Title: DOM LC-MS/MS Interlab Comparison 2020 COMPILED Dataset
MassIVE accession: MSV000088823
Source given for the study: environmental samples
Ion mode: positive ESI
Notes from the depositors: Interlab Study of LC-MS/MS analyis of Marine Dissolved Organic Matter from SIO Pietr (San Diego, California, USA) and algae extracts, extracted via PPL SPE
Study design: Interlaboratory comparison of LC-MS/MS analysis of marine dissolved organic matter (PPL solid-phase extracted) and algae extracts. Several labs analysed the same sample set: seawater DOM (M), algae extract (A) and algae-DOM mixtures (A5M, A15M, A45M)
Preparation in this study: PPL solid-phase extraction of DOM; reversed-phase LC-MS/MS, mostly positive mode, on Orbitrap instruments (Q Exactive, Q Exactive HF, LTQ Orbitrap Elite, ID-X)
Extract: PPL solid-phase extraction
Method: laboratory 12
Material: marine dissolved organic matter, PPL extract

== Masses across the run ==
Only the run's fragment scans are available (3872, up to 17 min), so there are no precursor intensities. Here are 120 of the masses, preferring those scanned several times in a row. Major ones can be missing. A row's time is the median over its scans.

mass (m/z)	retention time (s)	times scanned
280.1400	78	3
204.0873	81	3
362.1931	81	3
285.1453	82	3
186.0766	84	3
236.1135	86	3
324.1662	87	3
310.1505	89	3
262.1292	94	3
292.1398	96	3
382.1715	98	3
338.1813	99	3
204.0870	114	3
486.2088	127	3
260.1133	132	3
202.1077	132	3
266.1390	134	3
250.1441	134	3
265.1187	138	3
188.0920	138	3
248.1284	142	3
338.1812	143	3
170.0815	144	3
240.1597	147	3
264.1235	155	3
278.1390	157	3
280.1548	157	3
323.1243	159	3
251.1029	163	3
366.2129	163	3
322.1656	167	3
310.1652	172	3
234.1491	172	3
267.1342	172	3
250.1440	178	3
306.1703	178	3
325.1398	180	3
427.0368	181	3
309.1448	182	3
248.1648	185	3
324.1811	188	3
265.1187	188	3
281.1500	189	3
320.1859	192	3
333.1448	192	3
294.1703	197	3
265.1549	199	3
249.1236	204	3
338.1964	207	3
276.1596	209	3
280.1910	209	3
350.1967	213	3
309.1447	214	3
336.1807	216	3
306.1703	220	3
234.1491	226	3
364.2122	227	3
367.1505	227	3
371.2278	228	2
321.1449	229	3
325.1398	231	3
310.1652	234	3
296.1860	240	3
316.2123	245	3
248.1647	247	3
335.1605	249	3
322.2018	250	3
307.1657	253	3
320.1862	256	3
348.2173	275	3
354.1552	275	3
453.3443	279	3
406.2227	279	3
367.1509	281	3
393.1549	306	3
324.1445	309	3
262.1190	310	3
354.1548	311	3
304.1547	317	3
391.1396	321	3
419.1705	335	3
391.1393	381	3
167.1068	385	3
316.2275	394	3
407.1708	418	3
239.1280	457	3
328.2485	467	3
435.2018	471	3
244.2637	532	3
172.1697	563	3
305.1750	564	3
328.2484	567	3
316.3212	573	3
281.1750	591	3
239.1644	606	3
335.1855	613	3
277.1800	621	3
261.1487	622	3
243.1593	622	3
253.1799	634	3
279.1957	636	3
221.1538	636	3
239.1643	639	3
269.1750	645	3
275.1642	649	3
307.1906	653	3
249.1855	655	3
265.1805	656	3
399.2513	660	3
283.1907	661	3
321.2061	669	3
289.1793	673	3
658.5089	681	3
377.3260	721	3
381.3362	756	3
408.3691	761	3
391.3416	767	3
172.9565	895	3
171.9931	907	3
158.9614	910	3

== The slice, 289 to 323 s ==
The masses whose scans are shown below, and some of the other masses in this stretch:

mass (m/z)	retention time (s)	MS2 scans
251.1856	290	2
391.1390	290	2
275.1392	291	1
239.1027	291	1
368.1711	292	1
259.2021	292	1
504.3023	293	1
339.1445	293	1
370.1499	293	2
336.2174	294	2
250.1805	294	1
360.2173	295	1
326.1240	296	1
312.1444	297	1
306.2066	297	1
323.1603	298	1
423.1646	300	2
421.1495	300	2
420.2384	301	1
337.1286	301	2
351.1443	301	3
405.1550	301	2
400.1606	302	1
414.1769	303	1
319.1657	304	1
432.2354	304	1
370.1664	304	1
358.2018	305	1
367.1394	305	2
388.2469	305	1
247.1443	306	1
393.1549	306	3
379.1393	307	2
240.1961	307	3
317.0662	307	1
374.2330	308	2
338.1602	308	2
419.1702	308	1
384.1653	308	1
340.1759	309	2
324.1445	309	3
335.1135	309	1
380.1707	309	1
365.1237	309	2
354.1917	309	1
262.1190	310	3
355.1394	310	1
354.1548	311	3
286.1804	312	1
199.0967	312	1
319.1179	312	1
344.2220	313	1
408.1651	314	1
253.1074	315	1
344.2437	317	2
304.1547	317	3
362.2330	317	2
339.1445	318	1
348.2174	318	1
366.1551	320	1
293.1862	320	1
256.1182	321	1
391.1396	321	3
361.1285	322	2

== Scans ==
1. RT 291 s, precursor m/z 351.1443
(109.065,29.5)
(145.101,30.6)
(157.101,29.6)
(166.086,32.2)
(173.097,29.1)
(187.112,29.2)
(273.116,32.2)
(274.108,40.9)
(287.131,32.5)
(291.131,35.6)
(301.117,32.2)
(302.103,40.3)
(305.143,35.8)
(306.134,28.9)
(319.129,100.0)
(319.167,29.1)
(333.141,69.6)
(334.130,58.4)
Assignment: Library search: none. Formula: undetermined. Fragments with one fitting formula: 157.101 C12H13+, 145.101 C11H13+.

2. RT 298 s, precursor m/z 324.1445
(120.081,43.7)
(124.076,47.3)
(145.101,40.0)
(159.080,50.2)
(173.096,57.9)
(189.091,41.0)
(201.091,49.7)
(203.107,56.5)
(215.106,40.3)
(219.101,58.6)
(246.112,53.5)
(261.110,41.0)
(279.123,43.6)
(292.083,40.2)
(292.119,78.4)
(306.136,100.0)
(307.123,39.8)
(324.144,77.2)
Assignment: The ion is C16H22NO6+.
Fragment ions: 120.081: C8H10N+ | 124.076: C7H10NO+ | 145.101: C11H13+ (C5H9NO6 lost) | 159.080: C11H11O+ (C5H11NO5 lost) | 173.096: C12H13O+ (C4H9NO5 lost) | 189.091: C12H13O2+ (C4H9NO4 lost) | 201.091: C13H13O2+ (C3H9NO4 lost) | 203.107: C13H15O2+ (C3H7NO4 lost) | 246.112: C14H16NO3+ (C2H6O3 lost) | 279.123: C15H19O5+ (CH3NO lost) | 292.119: C15H18NO5+ (CH4O lost) | 306.136: C16H20NO5+ (H2O lost) | 324.144: C16H22NO6+ precursor

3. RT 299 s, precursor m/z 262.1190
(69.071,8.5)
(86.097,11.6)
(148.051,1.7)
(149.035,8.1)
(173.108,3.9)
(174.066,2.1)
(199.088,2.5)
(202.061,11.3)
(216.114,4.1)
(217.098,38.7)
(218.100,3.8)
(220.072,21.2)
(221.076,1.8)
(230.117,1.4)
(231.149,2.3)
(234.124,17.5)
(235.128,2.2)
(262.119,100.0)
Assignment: [M+H]+, C13H15N3O3, CC(C)C1(C)N=C(c2ncccc2C(=O)O)NC1=O, Imazapyr [level 2].
Fragment ions: 69.071: C5H9+ (C8H7N3O3 lost) | 86.097: C5H12N+ (C8H4N2O3 lost) | 148.051: C7H6N3O+ (C6H10O2 lost) | 149.035: C7H5N2O2+ (C6H11NO lost) | 173.108: C11H13N2+ (C2H3NO3 lost) | 174.066: C9H8N3O+ (C4H8O2 lost) | 199.088: C12H11N2O+ (CH5NO2 lost) | 202.061: C10H8N3O2+ (C3H8O lost) | 216.114: C12H14N3O+ (CH2O2 lost) | 217.098: C12H13N2O2+ (CH3NO lost) | 220.072: C10H10N3O3+ (C3H6 lost) | 234.124: C12H16N3O2+ (CO lost) | 262.119: C13H16N3O3+ precursor

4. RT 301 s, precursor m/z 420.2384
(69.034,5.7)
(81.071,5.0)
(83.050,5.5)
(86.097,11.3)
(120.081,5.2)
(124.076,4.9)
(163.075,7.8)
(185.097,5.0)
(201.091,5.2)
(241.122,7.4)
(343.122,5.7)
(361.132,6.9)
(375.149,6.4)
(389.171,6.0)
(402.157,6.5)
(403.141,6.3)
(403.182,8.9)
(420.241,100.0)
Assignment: The ion is C23H34NO6+.
Fragment ions: 69.034: C4H5O+ | 81.071: C6H9+ | 83.050: C5H7O+ | 163.075: C10H11O2+ | 185.097: C13H13O+ | 201.091: C13H13O2+ | 241.122: C16H17O2+ (C7H17NO4 lost) | 420.241: C23H34NO6+ precursor

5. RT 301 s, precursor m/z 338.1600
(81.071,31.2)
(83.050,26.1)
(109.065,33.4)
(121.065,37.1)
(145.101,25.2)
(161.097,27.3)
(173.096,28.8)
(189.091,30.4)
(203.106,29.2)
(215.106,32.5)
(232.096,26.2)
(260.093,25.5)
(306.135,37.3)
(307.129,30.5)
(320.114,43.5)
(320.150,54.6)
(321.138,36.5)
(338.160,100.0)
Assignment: The ion is C17H24NO6+.
Fragment ions: 81.071: C6H9+ | 83.050: C5H7O+ | 109.065: C7H9O+ | 121.065: C8H9O+ | 145.101: C11H13+ (C6H11NO6 lost) | 161.097: C11H13O+ (C6H11NO5 lost) | 173.096: C12H13O+ (C5H11NO5 lost) | 189.091: C12H13O2+ (C5H11NO4 lost) | 260.093: C14H14NO4+ | 306.135: C16H20NO5+ (CH4O lost) | 320.150: C17H22NO5+ (H2O lost) | 338.160: C17H24NO6+ precursor

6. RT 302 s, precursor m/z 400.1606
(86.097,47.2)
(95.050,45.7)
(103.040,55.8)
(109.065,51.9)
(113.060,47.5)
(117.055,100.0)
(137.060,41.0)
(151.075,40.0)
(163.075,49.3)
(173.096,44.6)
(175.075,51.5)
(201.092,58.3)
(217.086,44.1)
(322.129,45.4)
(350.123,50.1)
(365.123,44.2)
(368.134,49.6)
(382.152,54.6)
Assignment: The ion is C18H26NO9+.
Fragment ions: 95.050: C6H7O+ | 103.040: C4H7O3+ | 109.065: C7H9O+ | 113.060: C6H9O2+ | 117.055: C5H9O3+ | 137.060: C8H9O2+ | 151.075: C9H11O2+ | 163.075: C10H11O2+ | 173.096: C12H13O+ | 175.075: C11H11O2+ | 201.092: C13H13O2+ (C5H13NO7 lost) | 217.086: C13H13O3+ (C5H13NO6 lost) | 322.129: C16H20NO6+ (C2H6O3 lost) | 365.123: C18H21O8+ (H2O + NH3 lost) | 368.134: C17H22NO8+ (CH4O lost) | 382.152: C18H24NO8+ (H2O lost)

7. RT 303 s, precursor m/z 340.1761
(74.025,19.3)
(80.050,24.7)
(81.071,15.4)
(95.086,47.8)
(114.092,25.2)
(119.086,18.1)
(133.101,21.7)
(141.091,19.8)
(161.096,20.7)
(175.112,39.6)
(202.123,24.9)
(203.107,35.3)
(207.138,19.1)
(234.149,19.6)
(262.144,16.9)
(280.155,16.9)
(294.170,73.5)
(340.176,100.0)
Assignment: Likely formula C17H25NO6 ([M+H]+, ion C17H26NO6+).
Fragment ions: 74.025: C2H4NO2+ | 80.050: C5H6N+ | 81.071: C6H9+ | 95.086: C7H11+ | 114.092: C6H12NO+ | 119.086: C9H11+ | 141.091: C8H13O2+ (C9H13NO4 lost) | 161.096: C11H13O+ (C6H13NO5 lost) | 175.112: C12H15O+ (C5H11NO5 lost) | 202.123: C13H16NO+ (C4H10O5 lost) | 203.107: C13H15O2+ (C4H11NO4 lost) | 207.138: C13H19O2+ (C4H7NO4 lost) | 234.149: C14H20NO2+ (C3H6O4 lost) | 262.144: C15H20NO3+ (C2H6O3 lost) | 280.155: C15H22NO4+ (C2H4O2 lost) | 294.170: C16H24NO4+ (CH2O2 lost) | 340.176: C17H26NO6+ precursor

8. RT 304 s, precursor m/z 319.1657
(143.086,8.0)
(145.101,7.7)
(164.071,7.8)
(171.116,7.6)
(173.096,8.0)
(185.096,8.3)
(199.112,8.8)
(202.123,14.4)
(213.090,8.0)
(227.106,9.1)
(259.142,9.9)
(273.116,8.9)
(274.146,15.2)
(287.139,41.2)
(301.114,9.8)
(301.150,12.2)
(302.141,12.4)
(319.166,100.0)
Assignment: The ion is best explained as C17H23N2O4+.
Fragment ions: 143.086: C11H11+ (C6H12N2O4 lost) | 145.101: C11H13+ (C6H10N2O4 lost) | 164.071: C9H10NO2+ (C8H13NO2 lost) | 171.116: C13H15+ (C4H8N2O4 lost) | 173.096: C12H13O+ (C5H10N2O3 lost) | 185.096: C13H13O+ (C4H10N2O3 lost) | 199.112: C14H15O+ (C3H8N2O3 lost) | 202.123: C13H16NO+ (C4H7NO3 lost) | 274.146: C16H20NO3+ (CH3NO lost) | 287.139: C16H19N2O3+ (CH4O lost) | 302.141: C17H20NO4+ (NH3 lost) | 319.166: C17H23N2O4+ precursor

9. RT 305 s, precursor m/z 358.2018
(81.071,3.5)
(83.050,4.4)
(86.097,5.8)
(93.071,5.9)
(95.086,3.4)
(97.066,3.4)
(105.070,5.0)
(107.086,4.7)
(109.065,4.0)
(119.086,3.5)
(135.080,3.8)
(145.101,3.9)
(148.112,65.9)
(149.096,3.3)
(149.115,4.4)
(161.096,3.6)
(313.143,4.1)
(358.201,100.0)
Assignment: Ion formula probably C21H28NO4+.
Fragment ions: 81.071: C6H9+ | 83.050: C5H7O+ | 86.097: C5H12N+ | 93.071: C7H9+ | 95.086: C7H11+ | 97.066: C6H9O+ | 105.070: C8H9+ | 107.086: C8H11+ | 109.065: C7H9O+ | 119.086: C9H11+ | 135.080: C9H11O+ | 145.101: C11H13+ | 148.112: C10H14N+ | 149.096: C10H13O+ | 161.096: C11H13O+ (C10H15NO3 lost) | 313.143: C19H21O4+ (C2H7N lost) | 358.201: C21H28NO4+ precursor

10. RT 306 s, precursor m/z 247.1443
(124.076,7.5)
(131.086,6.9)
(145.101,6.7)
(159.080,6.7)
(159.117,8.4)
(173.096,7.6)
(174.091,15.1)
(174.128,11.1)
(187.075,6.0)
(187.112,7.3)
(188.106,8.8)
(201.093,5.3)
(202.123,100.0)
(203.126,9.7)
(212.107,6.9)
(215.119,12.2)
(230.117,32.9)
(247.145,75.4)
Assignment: The ion is C14H19N2O2+.
Fragment ions: 124.076: C7H10NO+ (C7H9NO lost) | 131.086: C10H11+ (C4H8N2O2 lost) | 145.101: C11H13+ (C3H6N2O2 lost) | 159.080: C11H11O+ (C3H8N2O lost) | 159.117: C12H15+ (C2H4N2O2 lost) | 173.096: C12H13O+ (C2H6N2O lost) | 174.091: C11H12NO+ (C3H7NO lost) | 174.128: C12H16N+ (C2H3NO2 lost) | 187.112: C13H15O+ (CH4N2O lost) | 202.123: C13H16NO+ (CH3NO lost) | 212.107: C14H14NO+ (H2O + NH3 lost) | 215.119: C13H15N2O+ (CH4O lost) | 230.117: C14H16NO2+ (NH3 lost) | 247.145: C14H19N2O2+ precursor

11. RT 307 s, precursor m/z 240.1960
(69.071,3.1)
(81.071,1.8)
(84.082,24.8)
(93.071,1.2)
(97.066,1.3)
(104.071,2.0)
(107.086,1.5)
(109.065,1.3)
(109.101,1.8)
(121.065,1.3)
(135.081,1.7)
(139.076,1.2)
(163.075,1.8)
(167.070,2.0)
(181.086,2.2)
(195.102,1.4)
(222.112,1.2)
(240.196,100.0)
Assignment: The ion is C14H26NO2+.
Fragment ions: 69.071: C5H9+ (C9H17NO2 lost) | 81.071: C6H9+ (C8H17NO2 lost) | 84.082: C5H10N+ (C9H16O2 lost) | 93.071: C7H9+ (C7H17NO2 lost) | 97.066: C6H9O+ (C8H17NO lost) | 104.071: C4H10NO2+ (C10H16 lost) | 107.086: C8H11+ (C6H15NO2 lost) | 109.065: C7H9O+ (C7H17NO lost) | 109.101: C8H13+ (C6H13NO2 lost) | 121.065: C8H9O+ | 139.076: C8H11O2+ (C6H15N lost) | 240.196: C14H26NO2+ precursor

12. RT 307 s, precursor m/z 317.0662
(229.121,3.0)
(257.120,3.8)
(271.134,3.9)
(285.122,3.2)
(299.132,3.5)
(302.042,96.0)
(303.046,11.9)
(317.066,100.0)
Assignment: The ion is C16H13O7+.
Fragment ions: 302.042: C15H10O7+• | 317.066: C16H13O7+ precursor

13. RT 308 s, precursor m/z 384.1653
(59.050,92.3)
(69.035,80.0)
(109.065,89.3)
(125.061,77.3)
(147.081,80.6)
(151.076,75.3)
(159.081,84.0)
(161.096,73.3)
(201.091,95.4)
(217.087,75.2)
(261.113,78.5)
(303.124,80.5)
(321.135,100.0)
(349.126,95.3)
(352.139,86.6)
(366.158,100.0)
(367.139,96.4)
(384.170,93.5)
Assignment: The ion is C18H26NO8+.
Fragment ions: 59.050: C3H7O+ | 69.035: C4H5O+ | 109.065: C7H9O+ | 125.061: C7H9O2+ | 147.081: C10H11O+ | 151.076: C9H11O2+ | 159.081: C11H11O+ | 161.096: C11H13O+ | 217.087: C13H13O3+ (C5H13NO5 lost) | 261.113: C15H17O4+ (C3H9NO4 lost) | 303.124: C17H19O5+ | 321.135: C17H21O6+ (CH5NO2 lost) | 352.139: C17H22NO7+ (CH4O lost) | 366.158: C18H24NO7+ (H2O lost) | 367.139: C18H23O8+ (NH3 lost) | 384.170: C18H26NO8+ precursor

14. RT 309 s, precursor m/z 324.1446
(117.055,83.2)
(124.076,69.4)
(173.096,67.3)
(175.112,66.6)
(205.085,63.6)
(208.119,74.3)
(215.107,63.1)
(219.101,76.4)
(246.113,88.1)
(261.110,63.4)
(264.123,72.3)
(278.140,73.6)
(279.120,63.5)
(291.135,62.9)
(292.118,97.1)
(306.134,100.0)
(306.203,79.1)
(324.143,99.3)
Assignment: The ion is C16H22NO6+.
Fragment ions: 117.055: C5H9O3+ | 124.076: C7H10NO+ | 173.096: C12H13O+ (C4H9NO5 lost) | 175.112: C12H15O+ (C4H7NO5 lost) | 208.119: C8H18NO5+ (C8H4O lost) | 215.107: C14H15O2+ (C2H7NO4 lost) | 246.113: C14H16NO3+ (C2H6O3 lost) | 264.123: C14H18NO4+ (C2H4O2 lost) | 278.140: C15H20NO4+ (CH2O2 lost) | 292.118: C15H18NO5+ (CH4O lost) | 306.134: C16H20NO5+ (H2O lost) | 324.143: C16H22NO6+ precursor

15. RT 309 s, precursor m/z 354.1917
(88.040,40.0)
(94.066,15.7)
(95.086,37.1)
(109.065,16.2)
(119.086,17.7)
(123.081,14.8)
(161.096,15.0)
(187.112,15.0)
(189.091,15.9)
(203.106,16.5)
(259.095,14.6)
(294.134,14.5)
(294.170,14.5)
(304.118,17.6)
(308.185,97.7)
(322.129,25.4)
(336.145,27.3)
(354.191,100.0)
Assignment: The ion is C18H28NO6+.
Fragment ions: 88.040: C3H6NO2+ | 94.066: C6H8N+ | 95.086: C7H11+ | 109.065: C7H9O+ | 119.086: C9H11+ | 161.096: C11H13O+ (C7H15NO5 lost) | 187.112: C13H15O+ (C5H13NO5 lost) | 189.091: C12H13O2+ (C6H15NO4 lost) | 203.106: C13H15O2+ (C5H13NO4 lost) | 294.134: C15H20NO5+ (C3H8O lost) | 294.170: C16H24NO4+ (C2H4O2 lost) | 308.185: C17H26NO4+ (CH2O2 lost) | 354.191: C18H28NO6+ precursor

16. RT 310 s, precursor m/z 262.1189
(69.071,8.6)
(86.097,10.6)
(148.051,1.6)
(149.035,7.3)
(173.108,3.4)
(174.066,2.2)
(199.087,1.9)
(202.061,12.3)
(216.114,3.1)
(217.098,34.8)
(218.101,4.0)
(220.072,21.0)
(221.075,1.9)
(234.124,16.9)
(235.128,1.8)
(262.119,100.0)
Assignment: [M+H]+ of Imazapyr (C13H15N3O3); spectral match. CC(C)C1(C)N=C(c2ncccc2C(=O)O)NC1=O.
Fragment ions: 69.071: C5H9+ (C8H7N3O3 lost) | 86.097: C5H12N+ (C8H4N2O3 lost) | 148.051: C7H6N3O+ (C6H10O2 lost) | 149.035: C7H5N2O2+ (C6H11NO lost) | 173.108: C11H13N2+ (C2H3NO3 lost) | 174.066: C9H8N3O+ (C4H8O2 lost) | 199.087: C12H11N2O+ (CH5NO2 lost) | 202.061: C10H8N3O2+ (C3H8O lost) | 216.114: C12H14N3O+ (CH2O2 lost) | 217.098: C12H13N2O2+ (CH3NO lost) | 220.072: C10H10N3O3+ (C3H6 lost) | 234.124: C12H16N3O2+ (CO lost) | 262.119: C13H16N3O3+ precursor

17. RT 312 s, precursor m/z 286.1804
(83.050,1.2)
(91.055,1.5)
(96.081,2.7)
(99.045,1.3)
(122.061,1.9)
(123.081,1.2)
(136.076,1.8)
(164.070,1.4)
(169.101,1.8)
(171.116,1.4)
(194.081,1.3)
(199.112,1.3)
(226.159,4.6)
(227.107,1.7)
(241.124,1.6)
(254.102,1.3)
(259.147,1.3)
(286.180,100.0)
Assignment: The ion is C18H24NO2+.
Fragment ions: 83.050: C5H7O+ | 91.055: C7H7+ (C11H17NO2 lost) | 96.081: C6H10N+ (C12H14O2 lost) | 99.045: C5H7O2+ (C13H17N lost) | 122.061: C7H8NO+ (C11H16O lost) | 136.076: C8H10NO+ (C10H14O lost) | 164.070: C9H10NO2+ (C9H14 lost) | 169.101: C13H13+ (C5H11NO2 lost) | 199.112: C14H15O+ (C4H9NO lost) | 226.159: C16H20N+ (C2H4O2 lost) | 227.107: C15H15O2+ (C3H9N lost) | 241.124: C16H17O2+ (C2H7N lost) | 286.180: C18H24NO2+ precursor

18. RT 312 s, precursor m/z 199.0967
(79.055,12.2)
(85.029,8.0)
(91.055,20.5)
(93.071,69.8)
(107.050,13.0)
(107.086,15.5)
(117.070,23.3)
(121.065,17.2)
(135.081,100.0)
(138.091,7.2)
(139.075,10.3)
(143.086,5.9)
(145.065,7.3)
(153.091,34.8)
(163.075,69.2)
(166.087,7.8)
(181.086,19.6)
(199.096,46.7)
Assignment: Level 3: related to the [M+H]+ ion of Alyxialactone, CC1C(O)CC2C(CO)C(=O)OCC12, with -H2 (-2.0157 Da). Ion C10H15O4+, neutral C10H14O4. The scaffold is a hypothesis.
Fragment ions: 79.055: C6H7+ (C4H8O4 lost) | 91.055: C7H7+ (C3H8O4 lost) | 93.071: C7H9+ (C3H6O4 lost) | 107.050: C7H7O+ (C3H8O3 lost) | 107.086: C8H11+ (C2H4O4 lost) | 117.070: C9H9+ | 121.065: C8H9O+ (C2H6O3 lost) | 135.081: C9H11O+ (CH2O2 + H2O lost) | 145.065: C10H9O+ (3 H2O lost) | 153.091: C9H13O2+ (CH2O2 lost) | 163.075: C10H11O2+ (2 H2O lost) | 181.086: C10H13O3+ (H2O lost) | 199.096: C10H15O4+ precursor

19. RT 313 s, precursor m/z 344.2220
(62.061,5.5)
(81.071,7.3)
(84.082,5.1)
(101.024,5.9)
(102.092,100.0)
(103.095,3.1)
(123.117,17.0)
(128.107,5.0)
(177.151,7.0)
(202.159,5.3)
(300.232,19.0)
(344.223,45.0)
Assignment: The ion is C21H30NO3+.
Fragment ions: 62.061: C2H8NO+ | 81.071: C6H9+ | 84.082: C5H10N+ | 101.024: C4H5O3+ | 102.092: C5H12NO+ | 123.117: C9H15+ | 128.107: C7H14NO+ | 202.159: C14H20N+ (C7H10O3 lost) | 300.232: C20H30NO+ (CO2 lost) | 344.223: C21H30NO3+ precursor

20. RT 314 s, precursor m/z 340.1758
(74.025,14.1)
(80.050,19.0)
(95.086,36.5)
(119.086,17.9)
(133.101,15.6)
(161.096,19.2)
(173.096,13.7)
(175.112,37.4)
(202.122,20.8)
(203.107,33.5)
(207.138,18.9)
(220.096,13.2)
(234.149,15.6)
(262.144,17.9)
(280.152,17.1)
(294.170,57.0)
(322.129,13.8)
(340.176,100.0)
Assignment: Likely formula C17H25NO6 ([M+H]+, ion C17H26NO6+). Likely class: Carboxylic acids and derivatives.
Fragment ions: 74.025: C2H4NO2+ | 80.050: C5H6N+ | 95.086: C7H11+ | 119.086: C9H11+ | 161.096: C11H13O+ (C6H13NO5 lost) | 173.096: C12H13O+ (C5H13NO5 lost) | 175.112: C12H15O+ (C5H11NO5 lost) | 203.107: C13H15O2+ (C4H11NO4 lost) | 234.149: C14H20NO2+ (C3H6O4 lost) | 262.144: C15H20NO3+ (C2H6O3 lost) | 294.170: C16H24NO4+ (CH2O2 lost) | 340.176: C17H26NO6+ precursor

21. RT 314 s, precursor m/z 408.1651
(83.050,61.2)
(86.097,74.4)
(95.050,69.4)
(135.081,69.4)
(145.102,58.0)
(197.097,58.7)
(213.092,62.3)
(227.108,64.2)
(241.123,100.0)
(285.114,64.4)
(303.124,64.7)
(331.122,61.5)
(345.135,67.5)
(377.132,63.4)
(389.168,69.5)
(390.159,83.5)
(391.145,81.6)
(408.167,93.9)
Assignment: The ion is C20H26NO8+.
Fragment ions: 83.050: C5H7O+ | 95.050: C6H7O+ | 135.081: C9H11O+ | 145.102: C11H13+ | 197.097: C14H13O+ | 213.092: C14H13O2+ (C6H13NO6 lost) | 227.108: C15H15O2+ (C5H11NO6 lost) | 241.123: C16H17O2+ (C4H9NO6 lost) | 285.114: C17H17O4+ (C3H9NO4 lost) | 303.124: C17H19O5+ (C3H7NO3 lost) | 345.135: C19H21O6+ (CH5NO2 lost) | 408.167: C20H26NO8+ precursor

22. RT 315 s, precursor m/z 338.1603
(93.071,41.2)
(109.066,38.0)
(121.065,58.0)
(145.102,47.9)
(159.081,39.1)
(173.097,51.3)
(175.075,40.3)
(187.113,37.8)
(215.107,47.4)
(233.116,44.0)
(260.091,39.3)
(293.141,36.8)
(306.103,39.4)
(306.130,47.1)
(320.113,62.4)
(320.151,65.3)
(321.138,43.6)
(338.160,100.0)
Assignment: The ion is C17H24NO6+.
Fragment ions: 93.071: C7H9+ | 109.066: C7H9O+ | 121.065: C8H9O+ | 145.102: C11H13+ (C6H11NO6 lost) | 159.081: C11H11O+ (C6H13NO5 lost) | 173.097: C12H13O+ (C5H11NO5 lost) | 187.113: C13H15O+ (C4H9NO5 lost) | 215.107: C14H15O2+ (C3H9NO4 lost) | 260.091: C14H14NO4+ | 293.141: C16H21O5+ (CH3NO lost) | 320.151: C17H22NO5+ (H2O lost) | 338.160: C17H24NO6+ precursor

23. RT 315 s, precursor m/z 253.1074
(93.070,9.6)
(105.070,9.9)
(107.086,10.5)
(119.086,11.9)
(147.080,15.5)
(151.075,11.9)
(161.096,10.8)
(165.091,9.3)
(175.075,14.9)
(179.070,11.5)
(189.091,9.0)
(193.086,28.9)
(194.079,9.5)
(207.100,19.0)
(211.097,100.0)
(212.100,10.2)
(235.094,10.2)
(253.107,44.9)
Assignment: The ion is C13H17O5+.
Fragment ions: 93.070: C7H9+ (C6H8O5 lost) | 105.070: C8H9+ (C5H8O5 lost) | 107.086: C8H11+ (C5H6O5 lost) | 119.086: C9H11+ (C4H6O5 lost) | 147.080: C10H11O+ (C3H6O4 lost) | 151.075: C9H11O2+ (C4H6O3 lost) | 161.096: C11H13O+ (C2H4O4 lost) | 165.091: C10H13O2+ (C3H4O3 lost) | 175.075: C11H11O2+ (C2H6O3 lost) | 179.070: C10H11O3+ (C3H6O2 lost) | 189.091: C12H13O2+ (CH2O2 + H2O lost) | 193.086: C11H13O3+ (C2H4O2 lost) | 211.097: C11H15O4+ (C2H2O lost) | 253.107: C13H17O5+ precursor

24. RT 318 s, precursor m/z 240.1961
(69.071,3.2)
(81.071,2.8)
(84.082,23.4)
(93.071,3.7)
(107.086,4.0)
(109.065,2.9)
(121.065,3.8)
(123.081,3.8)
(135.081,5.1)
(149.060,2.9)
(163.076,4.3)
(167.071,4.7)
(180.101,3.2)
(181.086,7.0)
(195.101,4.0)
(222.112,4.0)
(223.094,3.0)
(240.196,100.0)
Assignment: The ion is C14H26NO2+.
Fragment ions: 69.071: C5H9+ (C9H17NO2 lost) | 81.071: C6H9+ (C8H17NO2 lost) | 84.082: C5H10N+ (C9H16O2 lost) | 93.071: C7H9+ (C7H17NO2 lost) | 107.086: C8H11+ (C6H15NO2 lost) | 109.065: C7H9O+ (C7H17NO lost) | 121.065: C8H9O+ | 240.196: C14H26NO2+ precursor

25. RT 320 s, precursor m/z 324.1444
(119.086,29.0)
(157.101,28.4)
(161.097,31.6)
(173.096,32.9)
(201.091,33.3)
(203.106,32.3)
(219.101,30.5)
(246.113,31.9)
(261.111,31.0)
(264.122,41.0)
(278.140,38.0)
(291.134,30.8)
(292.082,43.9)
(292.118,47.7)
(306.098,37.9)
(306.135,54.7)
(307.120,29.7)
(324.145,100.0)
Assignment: The ion is C16H22NO6+.
Fragment ions: 119.086: C9H11+ | 157.101: C12H13+ (C4H9NO6 lost) | 161.097: C11H13O+ (C5H9NO5 lost) | 173.096: C12H13O+ (C4H9NO5 lost) | 201.091: C13H13O2+ (C3H9NO4 lost) | 203.106: C13H15O2+ (C3H7NO4 lost) | 246.113: C14H16NO3+ (C2H6O3 lost) | 278.140: C15H20NO4+ (CH2O2 lost) | 292.118: C15H18NO5+ (CH4O lost) | 306.135: C16H20NO5+ (H2O lost) | 307.120: C16H19O6+ (NH3 lost) | 324.145: C16H22NO6+ precursor

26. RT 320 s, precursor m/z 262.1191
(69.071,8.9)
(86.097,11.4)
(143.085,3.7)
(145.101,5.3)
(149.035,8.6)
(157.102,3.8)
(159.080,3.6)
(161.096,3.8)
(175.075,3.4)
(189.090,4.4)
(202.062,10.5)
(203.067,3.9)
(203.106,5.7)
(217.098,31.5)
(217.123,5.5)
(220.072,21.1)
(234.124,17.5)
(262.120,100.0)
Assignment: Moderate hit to Imazapyr, CC(C)C1(C)N=C(c2ncccc2C(=O)O)NC1=O; C13H15N3O3 as [M+H]+. The formula is firmer than the structure.
Fragment ions: 69.071: C5H9+ (C8H7N3O3 lost) | 86.097: C5H12N+ (C8H4N2O3 lost) | 149.035: C7H5N2O2+ (C6H11NO lost) | 202.062: C10H8N3O2+ (C3H8O lost) | 217.098: C12H13N2O2+ (CH3NO lost) | 220.072: C10H10N3O3+ (C3H6 lost) | 234.124: C12H16N3O2+ (CO lost) | 262.120: C13H16N3O3+ precursor

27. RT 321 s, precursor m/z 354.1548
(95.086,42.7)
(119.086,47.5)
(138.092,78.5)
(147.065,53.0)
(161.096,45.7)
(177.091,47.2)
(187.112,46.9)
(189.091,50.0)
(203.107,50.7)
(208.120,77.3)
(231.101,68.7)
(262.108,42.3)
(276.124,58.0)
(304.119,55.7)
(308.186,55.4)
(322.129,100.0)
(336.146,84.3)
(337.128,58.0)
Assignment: The ion is C17H24NO7+.
Fragment ions: 95.086: C7H11+ | 119.086: C9H11+ | 147.065: C6H11O4+ | 161.096: C11H13O+ (C6H11NO6 lost) | 177.091: C11H13O2+ (C6H11NO5 lost) | 187.112: C13H15O+ (C4H9NO6 lost) | 189.091: C12H13O2+ (C5H11NO5 lost) | 203.107: C13H15O2+ (C4H9NO5 lost) | 208.120: C8H18NO5+ (C9H6O2 lost) | 231.101: C14H15O3+ (C3H9NO4 lost) | 262.108: C14H16NO4+ (C3H8O3 lost) | 276.124: C15H18NO4+ (C2H6O3 lost) | 304.119: C16H18NO5+ | 322.129: C16H20NO6+ (CH4O lost) | 336.146: C17H22NO6+ (H2O lost) | 337.128: C17H21O7+ (NH3 lost)

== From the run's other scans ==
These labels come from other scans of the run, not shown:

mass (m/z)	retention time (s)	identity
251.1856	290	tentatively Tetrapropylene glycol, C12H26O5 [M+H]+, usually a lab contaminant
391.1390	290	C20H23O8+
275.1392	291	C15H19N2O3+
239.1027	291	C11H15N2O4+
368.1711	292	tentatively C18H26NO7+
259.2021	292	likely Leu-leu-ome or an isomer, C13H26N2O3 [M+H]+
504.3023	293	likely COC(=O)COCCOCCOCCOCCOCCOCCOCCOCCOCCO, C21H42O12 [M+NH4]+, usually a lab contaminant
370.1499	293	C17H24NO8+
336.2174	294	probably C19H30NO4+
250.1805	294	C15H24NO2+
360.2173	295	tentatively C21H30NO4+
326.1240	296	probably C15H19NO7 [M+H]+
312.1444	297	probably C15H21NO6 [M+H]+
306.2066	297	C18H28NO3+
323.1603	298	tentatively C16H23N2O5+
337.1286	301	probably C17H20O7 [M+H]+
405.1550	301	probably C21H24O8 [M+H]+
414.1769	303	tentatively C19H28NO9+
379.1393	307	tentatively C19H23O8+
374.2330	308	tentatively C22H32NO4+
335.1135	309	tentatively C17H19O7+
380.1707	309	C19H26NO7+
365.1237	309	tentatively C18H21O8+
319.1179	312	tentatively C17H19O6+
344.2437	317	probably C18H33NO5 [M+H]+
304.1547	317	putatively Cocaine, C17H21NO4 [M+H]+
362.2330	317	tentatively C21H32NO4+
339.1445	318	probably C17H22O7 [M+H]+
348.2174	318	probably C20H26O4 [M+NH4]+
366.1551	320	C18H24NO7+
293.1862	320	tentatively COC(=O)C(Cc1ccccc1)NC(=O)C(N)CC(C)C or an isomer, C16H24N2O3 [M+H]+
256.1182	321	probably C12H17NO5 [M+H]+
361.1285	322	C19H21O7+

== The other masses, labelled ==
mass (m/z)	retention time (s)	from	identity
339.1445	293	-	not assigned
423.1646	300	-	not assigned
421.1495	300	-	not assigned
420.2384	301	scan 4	C23H34NO6+
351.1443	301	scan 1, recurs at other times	not assigned (perhaps background, or a peak's tail)
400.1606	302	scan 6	C18H26NO9+
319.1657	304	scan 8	C17H23N2O4+
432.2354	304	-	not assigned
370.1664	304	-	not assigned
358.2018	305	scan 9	tentatively C21H28NO4+
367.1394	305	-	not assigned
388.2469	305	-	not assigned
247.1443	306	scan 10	C14H19N2O2+
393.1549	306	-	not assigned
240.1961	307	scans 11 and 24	C14H26NO2+
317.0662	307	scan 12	C16H13O7+
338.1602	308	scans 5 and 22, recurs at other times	C17H24NO6+ (perhaps background, or a peak's tail)
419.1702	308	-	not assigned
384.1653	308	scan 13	C18H26NO8+
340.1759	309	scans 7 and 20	probably C17H25NO6 [M+H]+
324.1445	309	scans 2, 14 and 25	C16H22NO6+
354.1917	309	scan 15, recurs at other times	C18H28NO6+ (perhaps background, or a peak's tail)
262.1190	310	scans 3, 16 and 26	putatively Imazapyr, C13H15N3O3 [M+H]+
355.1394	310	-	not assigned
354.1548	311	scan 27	C17H24NO7+
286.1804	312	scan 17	C18H24NO2+
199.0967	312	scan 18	probably C10H14O4 [M+H]+
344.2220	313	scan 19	C21H30NO3+
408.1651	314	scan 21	C20H26NO8+
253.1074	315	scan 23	C13H17O5+
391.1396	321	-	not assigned